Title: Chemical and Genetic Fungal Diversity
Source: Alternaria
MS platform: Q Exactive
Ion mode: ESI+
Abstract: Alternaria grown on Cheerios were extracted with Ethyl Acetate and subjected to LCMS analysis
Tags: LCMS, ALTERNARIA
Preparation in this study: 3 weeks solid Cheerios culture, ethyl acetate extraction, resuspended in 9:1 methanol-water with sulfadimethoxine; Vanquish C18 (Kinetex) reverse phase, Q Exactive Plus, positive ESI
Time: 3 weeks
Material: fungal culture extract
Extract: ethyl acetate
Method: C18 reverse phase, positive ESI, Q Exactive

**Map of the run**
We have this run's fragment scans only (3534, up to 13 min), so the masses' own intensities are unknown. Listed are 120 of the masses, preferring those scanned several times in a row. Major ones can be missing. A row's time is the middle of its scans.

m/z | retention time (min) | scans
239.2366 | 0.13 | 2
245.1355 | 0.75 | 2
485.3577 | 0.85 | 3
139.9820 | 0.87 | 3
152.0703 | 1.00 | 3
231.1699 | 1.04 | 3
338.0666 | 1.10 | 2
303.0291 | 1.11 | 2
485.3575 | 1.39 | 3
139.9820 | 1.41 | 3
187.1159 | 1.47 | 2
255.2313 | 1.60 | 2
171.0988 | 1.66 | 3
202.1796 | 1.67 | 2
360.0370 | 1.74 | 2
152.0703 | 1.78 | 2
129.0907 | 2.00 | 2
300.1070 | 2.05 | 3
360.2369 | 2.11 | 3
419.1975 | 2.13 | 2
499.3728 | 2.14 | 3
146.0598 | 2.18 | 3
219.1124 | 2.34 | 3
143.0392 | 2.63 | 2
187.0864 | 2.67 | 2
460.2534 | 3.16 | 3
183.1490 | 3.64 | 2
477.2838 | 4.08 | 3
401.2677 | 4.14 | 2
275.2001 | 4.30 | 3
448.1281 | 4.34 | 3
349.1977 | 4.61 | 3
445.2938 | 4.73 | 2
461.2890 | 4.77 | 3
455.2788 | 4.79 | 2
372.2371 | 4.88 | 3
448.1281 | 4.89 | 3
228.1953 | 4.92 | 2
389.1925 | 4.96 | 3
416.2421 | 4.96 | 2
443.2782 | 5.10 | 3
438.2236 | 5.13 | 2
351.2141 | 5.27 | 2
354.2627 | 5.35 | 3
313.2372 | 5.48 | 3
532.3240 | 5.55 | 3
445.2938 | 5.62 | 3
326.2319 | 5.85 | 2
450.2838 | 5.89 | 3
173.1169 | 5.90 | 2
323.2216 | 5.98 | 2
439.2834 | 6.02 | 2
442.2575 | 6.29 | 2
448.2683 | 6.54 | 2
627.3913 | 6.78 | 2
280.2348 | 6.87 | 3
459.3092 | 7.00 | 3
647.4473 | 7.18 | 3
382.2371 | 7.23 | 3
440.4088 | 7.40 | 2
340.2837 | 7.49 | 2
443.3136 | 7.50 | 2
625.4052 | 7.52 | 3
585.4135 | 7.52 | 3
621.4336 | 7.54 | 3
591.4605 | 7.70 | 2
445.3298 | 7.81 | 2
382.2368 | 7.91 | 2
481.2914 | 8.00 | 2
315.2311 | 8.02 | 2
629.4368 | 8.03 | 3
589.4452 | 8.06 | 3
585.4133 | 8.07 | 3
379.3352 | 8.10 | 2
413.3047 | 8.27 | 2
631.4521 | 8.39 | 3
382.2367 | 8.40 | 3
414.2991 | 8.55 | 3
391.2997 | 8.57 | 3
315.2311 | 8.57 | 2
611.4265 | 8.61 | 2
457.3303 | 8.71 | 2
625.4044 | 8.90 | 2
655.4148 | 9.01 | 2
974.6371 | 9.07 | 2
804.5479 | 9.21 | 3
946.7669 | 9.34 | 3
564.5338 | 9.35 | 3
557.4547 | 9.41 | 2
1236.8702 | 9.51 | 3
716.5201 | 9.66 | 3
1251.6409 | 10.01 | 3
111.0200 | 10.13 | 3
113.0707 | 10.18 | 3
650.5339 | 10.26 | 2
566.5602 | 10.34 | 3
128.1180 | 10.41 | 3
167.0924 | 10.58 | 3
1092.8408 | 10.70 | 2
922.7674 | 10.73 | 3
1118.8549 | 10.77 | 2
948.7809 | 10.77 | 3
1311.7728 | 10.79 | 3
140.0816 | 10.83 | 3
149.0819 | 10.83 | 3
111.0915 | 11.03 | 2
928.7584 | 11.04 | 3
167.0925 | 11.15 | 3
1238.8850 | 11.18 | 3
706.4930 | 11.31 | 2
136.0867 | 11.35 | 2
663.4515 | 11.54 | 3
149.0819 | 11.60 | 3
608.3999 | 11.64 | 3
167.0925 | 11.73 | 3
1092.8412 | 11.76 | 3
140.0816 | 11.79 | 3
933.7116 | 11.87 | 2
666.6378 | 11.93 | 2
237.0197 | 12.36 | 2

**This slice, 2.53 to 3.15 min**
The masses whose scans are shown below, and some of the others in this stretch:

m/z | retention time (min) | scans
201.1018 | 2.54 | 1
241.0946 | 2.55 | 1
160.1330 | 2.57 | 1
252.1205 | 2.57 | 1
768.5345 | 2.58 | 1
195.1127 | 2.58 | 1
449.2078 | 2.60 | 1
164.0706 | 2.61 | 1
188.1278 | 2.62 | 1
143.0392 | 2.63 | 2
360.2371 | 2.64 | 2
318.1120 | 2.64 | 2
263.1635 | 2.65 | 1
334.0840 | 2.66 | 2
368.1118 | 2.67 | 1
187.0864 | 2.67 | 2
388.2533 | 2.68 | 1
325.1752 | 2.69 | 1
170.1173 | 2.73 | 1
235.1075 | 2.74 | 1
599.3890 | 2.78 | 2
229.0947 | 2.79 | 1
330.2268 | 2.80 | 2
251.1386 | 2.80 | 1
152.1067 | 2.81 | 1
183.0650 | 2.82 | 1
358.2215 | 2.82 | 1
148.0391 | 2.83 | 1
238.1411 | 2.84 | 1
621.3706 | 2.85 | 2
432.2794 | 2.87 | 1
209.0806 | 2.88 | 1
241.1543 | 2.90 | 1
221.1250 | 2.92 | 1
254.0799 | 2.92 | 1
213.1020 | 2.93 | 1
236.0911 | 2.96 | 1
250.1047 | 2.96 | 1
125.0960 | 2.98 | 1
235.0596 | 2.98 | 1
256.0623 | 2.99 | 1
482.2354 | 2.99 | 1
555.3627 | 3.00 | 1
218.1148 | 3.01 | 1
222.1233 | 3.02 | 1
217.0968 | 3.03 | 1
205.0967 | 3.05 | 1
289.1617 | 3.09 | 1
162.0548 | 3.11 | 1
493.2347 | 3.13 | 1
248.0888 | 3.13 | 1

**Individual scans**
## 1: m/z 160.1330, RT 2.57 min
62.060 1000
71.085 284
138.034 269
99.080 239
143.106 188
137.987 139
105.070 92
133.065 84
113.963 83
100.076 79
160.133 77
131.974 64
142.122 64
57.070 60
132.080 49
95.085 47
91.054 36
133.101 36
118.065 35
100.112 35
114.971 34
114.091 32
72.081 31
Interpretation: Ion formula C8H18NO2+; adduct and structure open.

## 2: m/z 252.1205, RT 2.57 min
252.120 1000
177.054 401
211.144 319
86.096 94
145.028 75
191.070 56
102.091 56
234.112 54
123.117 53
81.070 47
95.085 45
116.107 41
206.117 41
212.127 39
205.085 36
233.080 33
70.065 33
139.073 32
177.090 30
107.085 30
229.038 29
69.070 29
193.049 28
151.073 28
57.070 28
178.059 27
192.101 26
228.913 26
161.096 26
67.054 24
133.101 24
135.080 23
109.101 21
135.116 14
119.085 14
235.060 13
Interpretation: Ion formula C11H19NNaO4+; adduct and structure open. This ion alone may not settle the call.

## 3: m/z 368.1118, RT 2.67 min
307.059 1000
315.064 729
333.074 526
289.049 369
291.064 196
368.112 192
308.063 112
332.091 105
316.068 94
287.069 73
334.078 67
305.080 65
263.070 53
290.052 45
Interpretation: C20H18NO6+; most likely C20H17NO6 as [M+H]+. No structure assigned. Likely class: Naphthacenes.
Structure candidates for C20H17NO6 [M+H]+, most likely first:
  CC(O)C1(N)CC(=O)c2c(O)c3c(c(O)c2C1)C(=O)c1ccccc1C3=O (in silico) 0.09
  CC(=O)C1Cc2c(O)c3c(c(O)c2C(N)(O)C1)C(=O)c1ccccc1C3=O 0.05
  NCC(=O)C1Cc2c(O)c3c(c(O)c2C(O)C1)C(=O)c1ccccc1C3=O 0.05
  other 0.81

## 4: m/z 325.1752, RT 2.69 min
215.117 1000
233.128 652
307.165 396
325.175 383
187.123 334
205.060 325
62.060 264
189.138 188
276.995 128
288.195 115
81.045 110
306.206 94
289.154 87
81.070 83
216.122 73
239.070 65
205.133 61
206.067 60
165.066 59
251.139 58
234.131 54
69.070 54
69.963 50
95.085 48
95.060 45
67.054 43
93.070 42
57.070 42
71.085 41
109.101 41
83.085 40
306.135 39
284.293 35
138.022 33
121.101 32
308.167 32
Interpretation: Assigned product ions: 307.165 C16H23N2O4+, 233.128 C13H17N2O2+, 215.117 C13H15N2O+, 189.138 C12H17N2+, 187.123 C12H15N2+, 62.060 C2H8NO+. Tentative composition C16H25N2O5+.

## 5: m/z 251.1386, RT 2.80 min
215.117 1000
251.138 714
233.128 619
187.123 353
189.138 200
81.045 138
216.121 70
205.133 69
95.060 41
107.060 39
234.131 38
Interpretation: C13H19N2O3+; most likely C13H18N2O3 as [M+H]+. No structure assigned.

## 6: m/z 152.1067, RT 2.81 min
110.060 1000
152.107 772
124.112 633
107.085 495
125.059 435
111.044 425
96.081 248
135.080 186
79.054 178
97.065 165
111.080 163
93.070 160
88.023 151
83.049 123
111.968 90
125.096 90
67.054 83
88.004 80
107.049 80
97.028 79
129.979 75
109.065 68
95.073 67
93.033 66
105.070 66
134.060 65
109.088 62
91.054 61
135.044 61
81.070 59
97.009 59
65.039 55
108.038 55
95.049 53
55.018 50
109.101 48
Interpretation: Assigned ions: 135.080 C9H11O+, 124.112 C8H14N+, 110.060 C6H8NO+, 107.085 C8H11+, 96.081 C6H10N+, 79.054 C6H7+. Ion formula C9H14NO+; adduct and structure open.

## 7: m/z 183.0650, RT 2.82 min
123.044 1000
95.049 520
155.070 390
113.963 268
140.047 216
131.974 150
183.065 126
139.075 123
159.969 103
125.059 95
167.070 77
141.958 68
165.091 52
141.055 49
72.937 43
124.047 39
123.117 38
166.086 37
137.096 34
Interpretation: Tentative: Syringaldehyde (C9H10O4, [M+H]+), COc1cc(C=O)cc(OC)c1O, or a close isomer. Belongs to Benzenoids / Phenols.

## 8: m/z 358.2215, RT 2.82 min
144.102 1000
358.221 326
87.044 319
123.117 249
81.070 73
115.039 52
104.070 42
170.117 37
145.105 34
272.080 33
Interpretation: Ion formula C18H32NO6+; adduct and structure open.

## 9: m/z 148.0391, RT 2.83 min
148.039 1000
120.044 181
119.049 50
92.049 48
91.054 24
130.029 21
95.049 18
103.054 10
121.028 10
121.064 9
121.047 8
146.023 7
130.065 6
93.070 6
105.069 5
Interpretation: Assigned product ions: 121.028 C7H5O2+, 120.044 C7H6NO+, 92.049 C6H6N+. Ion formula C8H6NO2+; adduct and structure open.
Structure candidates for C8H5NO2 [M+H]+, most likely first:
  Isatin, O=C1C(O)=Nc2ccccc21 0.22
  Phthalimide, O=C1N=C(O)c2ccccc21 0.09
  other 0.69

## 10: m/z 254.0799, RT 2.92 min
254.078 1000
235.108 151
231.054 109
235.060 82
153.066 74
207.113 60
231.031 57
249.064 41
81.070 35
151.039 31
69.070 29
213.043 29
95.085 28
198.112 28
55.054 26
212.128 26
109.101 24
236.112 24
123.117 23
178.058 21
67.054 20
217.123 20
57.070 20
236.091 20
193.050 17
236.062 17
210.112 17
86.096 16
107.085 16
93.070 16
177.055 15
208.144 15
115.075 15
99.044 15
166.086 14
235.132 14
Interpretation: Low-mass fragments fit 95.085 C7H11+, 81.070 C6H9+, 69.070 C5H9+, 67.054 C5H7+, 55.054 C4H7+.

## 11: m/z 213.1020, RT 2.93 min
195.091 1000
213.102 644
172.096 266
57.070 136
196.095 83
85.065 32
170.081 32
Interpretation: C13H13N2O+; most likely C13H12N2O as [M+H]+. No structure assigned.
Structure candidates for C13H12N2O [M+H]+, most likely first:
  Cordysinin C, CC(O)c1nccc2c1[nH]c1ccccc12 0.16
  2-(9H-beta-Carbolin-1-yl)ethanol, OCCc1nccc2c1[nH]c1ccccc12 0.10
  other 0.74

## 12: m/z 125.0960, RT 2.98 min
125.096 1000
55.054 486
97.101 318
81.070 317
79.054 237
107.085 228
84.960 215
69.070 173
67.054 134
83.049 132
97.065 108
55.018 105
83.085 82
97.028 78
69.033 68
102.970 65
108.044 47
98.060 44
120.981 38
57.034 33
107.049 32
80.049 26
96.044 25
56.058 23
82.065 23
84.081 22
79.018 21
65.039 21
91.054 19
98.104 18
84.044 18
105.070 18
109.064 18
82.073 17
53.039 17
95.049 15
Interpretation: Ion formula C8H13O+; adduct and structure open.

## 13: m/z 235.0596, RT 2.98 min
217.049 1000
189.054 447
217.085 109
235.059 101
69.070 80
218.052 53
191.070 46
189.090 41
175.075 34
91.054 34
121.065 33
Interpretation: Peaks explained: 217.049 C12H9O4+, 189.054 C11H9O3+, 91.054 C7H7+. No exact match. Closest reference: Tropic acid, O=C(O)C(CO)c1ccccc1 ([M+H-H2O]+ 149.0597), shifted by +86.0004 (+C3H2O3). Ion formula C12H11O5+. The scaffold is a hypothesis.

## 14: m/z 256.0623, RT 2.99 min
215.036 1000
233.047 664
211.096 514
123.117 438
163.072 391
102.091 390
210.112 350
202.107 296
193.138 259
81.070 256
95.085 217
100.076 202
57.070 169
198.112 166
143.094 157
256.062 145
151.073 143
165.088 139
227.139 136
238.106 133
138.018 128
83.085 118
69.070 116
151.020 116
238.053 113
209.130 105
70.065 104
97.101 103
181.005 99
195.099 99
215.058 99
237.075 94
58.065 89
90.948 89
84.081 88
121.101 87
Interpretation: Losses from the precursor: H2O to 238.053. Low-mass fragments fit 102.091 C5H12NO+, 100.076 C5H10NO+, 95.085 C7H11+, 81.070 C6H9+, 57.070 C4H9+.

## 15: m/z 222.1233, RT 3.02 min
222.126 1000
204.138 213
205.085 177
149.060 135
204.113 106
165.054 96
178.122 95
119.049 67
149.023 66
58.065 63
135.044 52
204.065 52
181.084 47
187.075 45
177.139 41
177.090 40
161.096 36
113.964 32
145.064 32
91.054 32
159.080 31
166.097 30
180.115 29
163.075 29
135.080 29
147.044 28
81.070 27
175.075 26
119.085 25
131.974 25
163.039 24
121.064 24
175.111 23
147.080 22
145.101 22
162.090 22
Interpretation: Losses from the precursor: H2O to 204.113. Low-mass fragments fit 166.097 C8H12N3O+, 135.080 C9H11O+, 91.054 C7H7+, 81.070 C6H9+, 58.065 C3H8N+.

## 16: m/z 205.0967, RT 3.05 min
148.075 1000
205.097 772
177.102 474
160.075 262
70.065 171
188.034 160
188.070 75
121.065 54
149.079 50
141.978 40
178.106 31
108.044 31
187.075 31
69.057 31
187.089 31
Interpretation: C11H13N2O2+; most likely C11H12N2O2 as [M+H]+. No structure assigned.

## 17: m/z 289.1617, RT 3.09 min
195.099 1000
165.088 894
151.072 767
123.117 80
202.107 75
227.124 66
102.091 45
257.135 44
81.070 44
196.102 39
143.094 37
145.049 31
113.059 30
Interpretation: Assigned ions: 227.124 C8H15N6O2+, 195.099 C7H11N6O+. C10H21N6O4+; most likely C10H20N6O4 as [M+H]+. No structure assigned. Likely class: Organooxygen compounds.
Structure candidates for C10H20N6O4 [M+H]+, most likely first:
  COCN(CO)c1nc(N)nc(N(COC)COC)n1 0.50
  COCNc1nc(NCOC)nc(N(CO)COC)n1 0.13
  other 0.37

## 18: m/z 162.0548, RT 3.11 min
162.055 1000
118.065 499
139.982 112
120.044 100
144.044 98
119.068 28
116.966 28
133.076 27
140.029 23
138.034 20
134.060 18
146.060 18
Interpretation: Ion formula C9H8NO2+; adduct and structure open. Likely class: Indoles and derivatives.

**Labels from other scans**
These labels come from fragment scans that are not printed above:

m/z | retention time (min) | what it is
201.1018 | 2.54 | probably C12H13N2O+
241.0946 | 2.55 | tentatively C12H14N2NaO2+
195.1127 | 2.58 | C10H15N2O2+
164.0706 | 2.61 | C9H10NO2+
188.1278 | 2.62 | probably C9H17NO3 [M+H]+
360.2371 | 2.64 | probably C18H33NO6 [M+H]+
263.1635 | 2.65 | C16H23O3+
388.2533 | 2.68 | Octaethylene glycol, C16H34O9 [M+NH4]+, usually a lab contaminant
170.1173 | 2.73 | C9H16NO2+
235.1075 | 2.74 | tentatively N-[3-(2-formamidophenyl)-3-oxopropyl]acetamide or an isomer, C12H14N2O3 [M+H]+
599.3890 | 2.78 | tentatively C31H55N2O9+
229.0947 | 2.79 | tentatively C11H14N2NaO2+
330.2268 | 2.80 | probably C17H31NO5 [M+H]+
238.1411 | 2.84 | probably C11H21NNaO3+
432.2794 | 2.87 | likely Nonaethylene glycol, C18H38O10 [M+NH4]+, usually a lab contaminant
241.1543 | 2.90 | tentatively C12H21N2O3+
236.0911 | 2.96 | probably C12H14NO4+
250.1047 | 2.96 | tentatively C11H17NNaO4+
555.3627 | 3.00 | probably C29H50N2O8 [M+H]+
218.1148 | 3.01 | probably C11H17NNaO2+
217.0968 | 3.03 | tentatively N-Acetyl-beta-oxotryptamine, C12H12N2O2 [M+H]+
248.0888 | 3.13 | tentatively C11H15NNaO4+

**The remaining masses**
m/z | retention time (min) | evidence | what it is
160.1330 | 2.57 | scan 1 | C8H18NO2+
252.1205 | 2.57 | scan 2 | probably C11H19NNaO4+
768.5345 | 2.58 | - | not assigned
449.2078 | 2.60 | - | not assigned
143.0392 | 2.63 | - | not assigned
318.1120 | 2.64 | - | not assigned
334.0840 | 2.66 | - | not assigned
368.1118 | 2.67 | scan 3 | probably C20H17NO6 [M+H]+
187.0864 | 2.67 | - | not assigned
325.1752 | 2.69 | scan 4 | tentatively C16H25N2O5+
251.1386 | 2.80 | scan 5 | probably C13H18N2O3 [M+H]+
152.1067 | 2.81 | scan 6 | C9H14NO+
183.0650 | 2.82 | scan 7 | tentatively Syringaldehyde or an isomer, C9H10O4 [M+H]+
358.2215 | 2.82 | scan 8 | C18H32NO6+
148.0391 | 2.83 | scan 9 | C8H6NO2+
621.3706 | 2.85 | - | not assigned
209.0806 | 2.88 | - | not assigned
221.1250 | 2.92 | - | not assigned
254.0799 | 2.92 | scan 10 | not assigned
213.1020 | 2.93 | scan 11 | probably C13H12N2O [M+H]+
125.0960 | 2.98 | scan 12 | C8H13O+
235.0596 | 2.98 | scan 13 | C12H11O5+
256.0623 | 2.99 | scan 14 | not assigned
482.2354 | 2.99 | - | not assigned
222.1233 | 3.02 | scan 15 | not assigned
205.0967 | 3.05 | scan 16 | probably C11H12N2O2 [M+H]+
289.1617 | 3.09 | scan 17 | probably C10H20N6O4 [M+H]+
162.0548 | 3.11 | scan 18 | C9H8NO2+
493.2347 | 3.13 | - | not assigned